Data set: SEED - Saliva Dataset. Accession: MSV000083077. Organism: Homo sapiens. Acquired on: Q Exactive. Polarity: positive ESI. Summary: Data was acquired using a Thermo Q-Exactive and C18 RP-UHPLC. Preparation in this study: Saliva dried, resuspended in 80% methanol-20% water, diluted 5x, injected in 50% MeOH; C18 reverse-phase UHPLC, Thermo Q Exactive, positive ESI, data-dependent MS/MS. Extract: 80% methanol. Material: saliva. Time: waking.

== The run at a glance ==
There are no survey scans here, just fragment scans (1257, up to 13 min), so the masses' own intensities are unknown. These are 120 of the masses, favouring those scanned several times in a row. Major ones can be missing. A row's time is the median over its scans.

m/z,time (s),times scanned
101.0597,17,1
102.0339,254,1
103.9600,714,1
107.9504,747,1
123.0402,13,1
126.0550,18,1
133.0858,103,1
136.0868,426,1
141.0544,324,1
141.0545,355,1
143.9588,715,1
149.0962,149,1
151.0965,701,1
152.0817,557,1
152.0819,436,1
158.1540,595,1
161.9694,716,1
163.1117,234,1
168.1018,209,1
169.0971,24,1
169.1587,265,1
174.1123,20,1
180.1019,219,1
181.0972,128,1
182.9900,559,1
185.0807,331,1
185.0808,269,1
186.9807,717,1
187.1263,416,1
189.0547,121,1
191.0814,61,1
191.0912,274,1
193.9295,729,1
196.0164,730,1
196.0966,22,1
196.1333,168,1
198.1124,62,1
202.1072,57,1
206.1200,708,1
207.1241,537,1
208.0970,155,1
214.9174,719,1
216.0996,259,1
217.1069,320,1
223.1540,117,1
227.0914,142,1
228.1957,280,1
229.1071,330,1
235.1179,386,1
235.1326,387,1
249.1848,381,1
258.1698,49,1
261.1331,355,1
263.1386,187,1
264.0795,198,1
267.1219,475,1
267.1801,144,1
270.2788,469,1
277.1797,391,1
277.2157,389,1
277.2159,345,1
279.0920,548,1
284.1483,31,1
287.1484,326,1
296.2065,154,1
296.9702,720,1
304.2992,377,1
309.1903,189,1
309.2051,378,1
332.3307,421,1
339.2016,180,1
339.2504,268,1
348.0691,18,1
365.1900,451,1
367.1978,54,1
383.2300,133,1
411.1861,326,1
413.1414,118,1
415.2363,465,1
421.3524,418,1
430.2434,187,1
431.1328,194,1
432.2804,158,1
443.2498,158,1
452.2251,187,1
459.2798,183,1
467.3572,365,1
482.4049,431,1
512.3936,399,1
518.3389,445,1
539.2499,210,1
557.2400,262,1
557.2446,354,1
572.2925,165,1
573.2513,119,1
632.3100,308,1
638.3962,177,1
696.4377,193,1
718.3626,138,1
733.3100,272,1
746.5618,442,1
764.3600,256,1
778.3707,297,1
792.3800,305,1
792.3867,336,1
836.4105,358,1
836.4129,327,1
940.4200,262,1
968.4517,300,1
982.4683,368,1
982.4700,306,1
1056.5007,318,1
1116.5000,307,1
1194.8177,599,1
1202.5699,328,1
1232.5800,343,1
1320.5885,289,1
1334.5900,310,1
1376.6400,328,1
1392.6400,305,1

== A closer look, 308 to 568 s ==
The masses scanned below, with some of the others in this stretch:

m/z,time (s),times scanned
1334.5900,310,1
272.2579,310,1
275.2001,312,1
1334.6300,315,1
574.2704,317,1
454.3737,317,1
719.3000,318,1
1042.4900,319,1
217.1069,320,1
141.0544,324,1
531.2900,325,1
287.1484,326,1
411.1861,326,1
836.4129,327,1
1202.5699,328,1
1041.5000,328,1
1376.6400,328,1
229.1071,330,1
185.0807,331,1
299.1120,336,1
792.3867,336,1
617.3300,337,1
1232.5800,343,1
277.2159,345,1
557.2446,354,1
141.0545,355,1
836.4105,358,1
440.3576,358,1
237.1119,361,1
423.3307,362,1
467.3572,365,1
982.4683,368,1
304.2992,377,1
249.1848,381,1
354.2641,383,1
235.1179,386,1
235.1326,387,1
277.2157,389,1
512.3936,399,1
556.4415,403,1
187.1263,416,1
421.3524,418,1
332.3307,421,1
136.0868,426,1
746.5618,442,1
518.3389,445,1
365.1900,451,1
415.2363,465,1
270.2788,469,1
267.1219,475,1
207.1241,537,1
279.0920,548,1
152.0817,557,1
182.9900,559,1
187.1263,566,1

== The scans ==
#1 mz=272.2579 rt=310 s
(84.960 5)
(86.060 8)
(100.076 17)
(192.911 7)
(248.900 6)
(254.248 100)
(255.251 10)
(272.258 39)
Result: C16H34NO2+; most likely C16H33NO2 as [M+H]+. No structure assigned. Confidence 0.80.
Peak assignments: 86.060: C4H8NO+ | 100.076: C5H10NO+ | 254.248: C16H32NO+ (loss of H2O) | 272.258: C16H34NO2+ (precursor)
Possible structures for C16H33NO2 [M+H]+ (probability): CCCCCCCCCCCCN1CCOC(O)C1 (in silico) (11%) | not listed (89%)

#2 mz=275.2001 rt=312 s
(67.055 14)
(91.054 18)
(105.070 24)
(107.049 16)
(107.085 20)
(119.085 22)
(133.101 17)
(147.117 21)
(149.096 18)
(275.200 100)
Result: Ion formula C18H27O2+; adduct and structure open. Confidence 1.00. Class: Fatty Acyls.
Peak assignments: 67.055: C5H7+ | 91.054: C7H7+ | 105.070: C8H9+ | 107.049: C7H7O+ | 107.085: C8H11+ | 119.085: C9H11+ | 133.101: C10H13+ | 147.117: C11H15+ | 149.096: C10H13O+ | 275.200: C18H27O2+ (precursor)

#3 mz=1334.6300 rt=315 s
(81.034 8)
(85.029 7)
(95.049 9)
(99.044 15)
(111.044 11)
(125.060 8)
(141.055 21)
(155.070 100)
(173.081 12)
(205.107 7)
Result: By mass alone: 173.081 C8H13O4+, 155.070 C8H11O3+, 141.055 C7H9O3+, 125.060 C7H9O2+, 111.044 C6H7O2+, 99.044 C5H7O2+, 95.049 C6H7O+, 85.029 C4H5O2+, 81.034 C5H5O+.

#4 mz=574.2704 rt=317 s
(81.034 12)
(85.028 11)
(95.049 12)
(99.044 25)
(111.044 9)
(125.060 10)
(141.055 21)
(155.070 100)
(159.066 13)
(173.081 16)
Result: C23H44NO15+; most likely C23H40O15 as [M+NH4]+. No structure assigned. Confidence 0.81.
Peak assignments: 81.034: C5H5O+ | 85.028: C4H5O2+ | 95.049: C6H7O+ | 99.044: C5H7O2+ | 111.044: C6H7O2+ | 125.060: C7H9O2+ | 141.055: C7H9O3+ | 155.070: C8H11O3+ | 159.066: C7H11O4+ | 173.081: C8H13O4+

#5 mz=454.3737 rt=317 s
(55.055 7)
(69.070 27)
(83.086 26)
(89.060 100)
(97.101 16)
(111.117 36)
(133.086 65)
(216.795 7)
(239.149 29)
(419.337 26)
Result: Tentatively CCCCCCCCCCCOCCOCCOCCOCCOCCOCCO or a related isomer (C23H48O7, [M+NH4]+). Confidence 0.52.
Peak assignments: 55.055: C4H7+ | 69.070: C5H9+ | 83.086: C6H11+ | 89.060: C4H9O2+ | 97.101: C7H13+ | 111.117: C8H15+ | 133.086: C6H13O3+ | 239.149: C10H23O6+ | 419.337: C23H47O6+ (loss of H2O + NH3)

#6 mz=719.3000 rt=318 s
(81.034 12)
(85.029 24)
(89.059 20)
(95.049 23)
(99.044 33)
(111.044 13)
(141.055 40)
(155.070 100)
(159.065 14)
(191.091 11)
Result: By mass alone: 155.070 C8H11O3+, 141.055 C7H9O3+, 111.044 C6H7O2+, 99.044 C5H7O2+, 95.049 C6H7O+, 89.059 C4H9O2+, 85.029 C4H5O2+, 81.034 C5H5O+. Often a marker: 89.059 (polyethylene glycol unit); isomers are possible.

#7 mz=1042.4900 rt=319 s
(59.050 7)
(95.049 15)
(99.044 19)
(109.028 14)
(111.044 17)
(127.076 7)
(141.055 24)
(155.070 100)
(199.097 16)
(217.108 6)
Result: By mass alone: 155.070 C8H11O3+, 141.055 C7H9O3+, 127.076 C7H11O2+, 111.044 C6H7O2+, 109.028 C6H5O2+, 99.044 C5H7O2+, 95.049 C6H7O+, 59.050 C3H7O+.

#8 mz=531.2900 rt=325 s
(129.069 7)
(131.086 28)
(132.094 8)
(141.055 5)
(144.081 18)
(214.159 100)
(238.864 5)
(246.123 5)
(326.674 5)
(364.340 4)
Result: By mass alone: 144.081 C10H10N+, 141.055 C7H9O3+, 131.086 C10H11+, 129.069 C10H9+. Candidate ion formulas, none certain: C25H43N2O10+ 0.15.

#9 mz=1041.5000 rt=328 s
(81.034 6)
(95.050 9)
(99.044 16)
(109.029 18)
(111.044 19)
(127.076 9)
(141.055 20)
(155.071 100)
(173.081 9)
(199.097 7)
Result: By mass alone: 155.071 C8H11O3+, 141.055 C7H9O3+, 127.076 C7H11O2+, 111.044 C6H7O2+, 109.029 C6H5O2+, 99.044 C5H7O2+, 95.050 C6H7O+, 81.034 C5H5O+.

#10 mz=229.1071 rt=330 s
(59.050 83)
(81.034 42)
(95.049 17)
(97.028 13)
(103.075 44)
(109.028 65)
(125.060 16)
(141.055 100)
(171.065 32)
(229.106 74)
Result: Ion formula C11H17O5+; adduct and structure open. Confidence 0.96.
Peak assignments: 59.050: C3H7O+ | 81.034: C5H5O+ | 95.049: C6H7O+ | 97.028: C5H5O2+ | 103.075: C5H11O2+ | 109.028: C6H5O2+ | 125.060: C7H9O2+ | 141.055: C7H9O3+ (loss of C4H8O2) | 171.065: C8H11O4+ (loss of C3H6O) | 229.106: C11H17O5+ (precursor)

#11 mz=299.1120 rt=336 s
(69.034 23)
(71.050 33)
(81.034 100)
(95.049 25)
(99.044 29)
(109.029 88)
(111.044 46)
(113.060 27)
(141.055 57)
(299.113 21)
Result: Best ion formula, uncertain: C14H19O7+. Confidence 0.56.
Peak assignments: 69.034: C4H5O+ | 71.050: C4H7O+ | 81.034: C5H5O+ | 95.049: C6H7O+ | 99.044: C5H7O2+ | 109.029: C6H5O2+ | 111.044: C6H7O2+ | 113.060: C6H9O2+ | 141.055: C7H9O3+ | 299.113: C14H19O7+ (precursor)

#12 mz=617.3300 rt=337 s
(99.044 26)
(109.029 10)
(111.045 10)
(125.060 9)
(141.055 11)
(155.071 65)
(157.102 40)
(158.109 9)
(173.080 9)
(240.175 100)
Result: By mass alone: 157.102 C12H13+, 155.071 C8H11O3+, 141.055 C7H9O3+, 125.060 C7H9O2+, 111.045 C6H7O2+, 109.029 C6H5O2+, 99.044 C5H7O2+.

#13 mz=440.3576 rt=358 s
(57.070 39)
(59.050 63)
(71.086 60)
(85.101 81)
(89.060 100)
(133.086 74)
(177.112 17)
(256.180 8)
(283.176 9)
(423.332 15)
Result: C22H50NO7+; most likely C22H46O7 as [M+NH4]+. No structure assigned. Confidence 0.98. Class: Organooxygen compounds.
Peak assignments: 57.070: C4H9+ | 59.050: C3H7O+ | 71.086: C5H11+ | 85.101: C6H13+ | 89.060: C4H9O2+ | 133.086: C6H13O3+ | 177.112: C8H17O4+ | 283.176: C12H27O7+ | 423.332: C22H47O7+ (loss of NH3)
Possible structures for C22H46O7 [M+NH4]+ (probability): CCCCCCCCCCOCCOCCOCCOCCOCCOCCO (44%) | CC(C)CCCCCCCOCCOCCOCCOCCOCCOCCO (7%) | not listed (49%)

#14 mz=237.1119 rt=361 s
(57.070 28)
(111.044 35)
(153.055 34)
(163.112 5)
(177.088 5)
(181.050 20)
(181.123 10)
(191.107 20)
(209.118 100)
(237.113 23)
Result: Ion formula C13H17O4+; adduct and structure open. Confidence 0.99.
Peak assignments: 57.070: C4H9+ | 111.044: C6H7O2+ | 153.055: C8H9O3+ (loss of C5H8O) | 163.112: C11H15O+ (loss of C2H2O3) | 181.050: C9H9O4+ (loss of C4H8) | 181.123: C11H17O2+ (loss of C2O2) | 191.107: C12H15O2+ (loss of CH2O2) | 209.118: C12H17O3+ (loss of CO) | 237.113: C13H17O4+ (precursor)

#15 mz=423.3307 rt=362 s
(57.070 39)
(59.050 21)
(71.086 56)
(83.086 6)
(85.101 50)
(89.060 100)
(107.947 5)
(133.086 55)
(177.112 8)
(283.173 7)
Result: Appears at about the same time as scan 13, and the two masses fit one molecule, C22H46O7, as [M+NH4]+ there and [M+H]+ here. Tentatively CCCCCCCCCCOCCOCCOCCOCCOCCOCCO or a related isomer (C22H46O7, [M+H]+). Confidence 0.59.
Peak assignments: 57.070: C4H9+ | 59.050: C3H7O+ | 71.086: C5H11+ | 83.086: C6H11+ | 85.101: C6H13+ | 89.060: C4H9O2+ | 133.086: C6H13O3+ | 177.112: C8H17O4+

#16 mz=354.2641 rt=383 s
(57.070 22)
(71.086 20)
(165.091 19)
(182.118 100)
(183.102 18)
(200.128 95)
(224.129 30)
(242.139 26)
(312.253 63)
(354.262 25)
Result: Ion formula C20H36NO4+; adduct and structure open. Confidence 1.00.
Peak assignments: 57.070: C4H9+ | 71.086: C5H11+ | 165.091: C10H13O2+ | 182.118: C10H16NO2+ | 183.102: C10H15O3+ | 200.128: C10H18NO3+ | 224.129: C12H18NO3+ | 242.139: C12H20NO4+ | 312.253: C18H34NO3+ (loss of C2H2O) | 354.262: C20H36NO4+ (precursor)

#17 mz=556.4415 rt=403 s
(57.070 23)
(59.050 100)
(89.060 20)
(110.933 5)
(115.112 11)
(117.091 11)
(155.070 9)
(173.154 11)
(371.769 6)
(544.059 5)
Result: C28H62NO9+; most likely C28H58O9 as [M+NH4]+. No structure assigned. Confidence 0.95. Class: Organooxygen compounds.
Peak assignments: 57.070: C4H9+ | 59.050: C3H7O+ | 89.060: C4H9O2+ | 115.112: C7H15O+ | 117.091: C6H13O2+ | 155.070: C8H11O3+ | 173.154: C10H21O2+
Possible structures for C28H58O9 [M+NH4]+ (probability): CCCCOCC(C)OCC(C)OCC(C)OCC(C)OCC(C)OCC(C)OCC(C)OCC(C)O (49%) | CCCCOC(C)COC(C)COC(C)COC(C)COC(C)COC(C)COC(C)COC(C)CO (8%) | not listed (43%)

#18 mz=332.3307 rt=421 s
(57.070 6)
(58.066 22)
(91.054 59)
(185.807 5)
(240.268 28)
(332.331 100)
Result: Ion formula C23H42N+; adduct and structure open. Confidence 1.00. Class: Benzene and substituted derivatives.
Peak assignments: 57.070: C4H9+ | 58.066: C3H8N+ | 91.054: C7H7+ | 240.268: C16H34N+ (loss of C7H8) | 332.331: C23H42N+ (precursor)

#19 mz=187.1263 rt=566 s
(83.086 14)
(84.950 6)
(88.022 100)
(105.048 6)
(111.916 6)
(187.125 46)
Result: C9H19N2S+; most likely C9H18N2S as [M+H]+. No structure assigned. Confidence 0.93.
Peak assignments: 83.086: C6H11+ | 88.022: C3H6NS+ (loss of C6H13N) | 105.048: C3H9N2S+ (loss of C6H10) | 187.125: C9H19N2S+ (precursor)
Possible structures for C9H18N2S [M+H]+ (probability): 3-cyclohexyl-1,1-dimethylthiourea, CN(C)C(=S)NC1CCCCC1 (11%) | CSCC(N)=NC1CCCCC1 (in silico) (10%) | 3-butyl-2,3,6,7-tetrahydro-1,4-thiazepin-5-amine, CCCCC1CSCCC(N)=N1 (3%) | not listed (76%)

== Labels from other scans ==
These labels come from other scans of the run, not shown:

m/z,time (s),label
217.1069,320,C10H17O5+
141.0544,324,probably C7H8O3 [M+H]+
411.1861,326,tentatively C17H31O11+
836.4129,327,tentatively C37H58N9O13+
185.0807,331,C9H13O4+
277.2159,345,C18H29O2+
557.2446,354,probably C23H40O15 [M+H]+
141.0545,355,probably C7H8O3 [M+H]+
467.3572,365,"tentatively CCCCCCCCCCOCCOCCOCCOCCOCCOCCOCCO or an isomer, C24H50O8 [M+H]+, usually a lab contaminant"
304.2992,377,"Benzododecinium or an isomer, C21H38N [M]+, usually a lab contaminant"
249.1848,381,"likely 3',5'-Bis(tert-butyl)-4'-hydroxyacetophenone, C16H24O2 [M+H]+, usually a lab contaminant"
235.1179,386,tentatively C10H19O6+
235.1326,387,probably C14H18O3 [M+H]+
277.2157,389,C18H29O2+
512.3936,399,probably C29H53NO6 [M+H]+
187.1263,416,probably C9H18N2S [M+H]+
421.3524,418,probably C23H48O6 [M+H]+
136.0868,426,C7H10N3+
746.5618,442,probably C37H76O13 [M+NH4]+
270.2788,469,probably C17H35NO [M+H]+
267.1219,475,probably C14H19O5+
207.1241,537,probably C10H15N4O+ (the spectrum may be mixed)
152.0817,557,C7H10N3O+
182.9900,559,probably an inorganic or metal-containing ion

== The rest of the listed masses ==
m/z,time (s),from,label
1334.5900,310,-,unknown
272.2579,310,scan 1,probably C16H33NO2 [M+H]+
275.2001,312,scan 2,C18H27O2+
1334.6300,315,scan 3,unknown
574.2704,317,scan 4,probably C23H40O15 [M+NH4]+
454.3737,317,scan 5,"tentatively CCCCCCCCCCCOCCOCCOCCOCCOCCOCCO or an isomer, C23H48O7 [M+NH4]+, usually a lab contaminant"
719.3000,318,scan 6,unknown
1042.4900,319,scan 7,unknown
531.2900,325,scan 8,unknown
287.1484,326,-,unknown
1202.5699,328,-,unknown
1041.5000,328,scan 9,unknown
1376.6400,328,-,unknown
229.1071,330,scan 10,C11H17O5+
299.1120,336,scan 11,tentatively C14H19O7+
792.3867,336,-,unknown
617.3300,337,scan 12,unknown
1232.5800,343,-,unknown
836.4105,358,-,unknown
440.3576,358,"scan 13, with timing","probably [M+NH4]+ of the molecule that gives 423.3307 (tentatively CCCCCCCCCCOCCOCCOCCOCCOCCOCCO or an isomer), usually a lab contaminant"
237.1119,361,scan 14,C13H17O4+
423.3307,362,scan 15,"tentatively CCCCCCCCCCOCCOCCOCCOCCOCCOCCO or an isomer, C22H46O7 [M+H]+, usually a lab contaminant"
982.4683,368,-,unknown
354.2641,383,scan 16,C20H36NO4+
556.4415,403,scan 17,probably C28H58O9 [M+NH4]+
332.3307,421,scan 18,C23H42N+
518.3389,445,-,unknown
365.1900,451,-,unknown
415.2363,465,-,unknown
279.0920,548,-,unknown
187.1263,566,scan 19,probably C9H18N2S [M+H]+

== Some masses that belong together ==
- At 362 s, 2 masses probably come from one molecule, tentatively CCCCCCCCCCOCCOCCOCCOCCOCCOCCO or an isomer (C22H46O7), usually a lab contaminant: 423.3307 [M+H]+ and 440.3576 [M+NH4]+.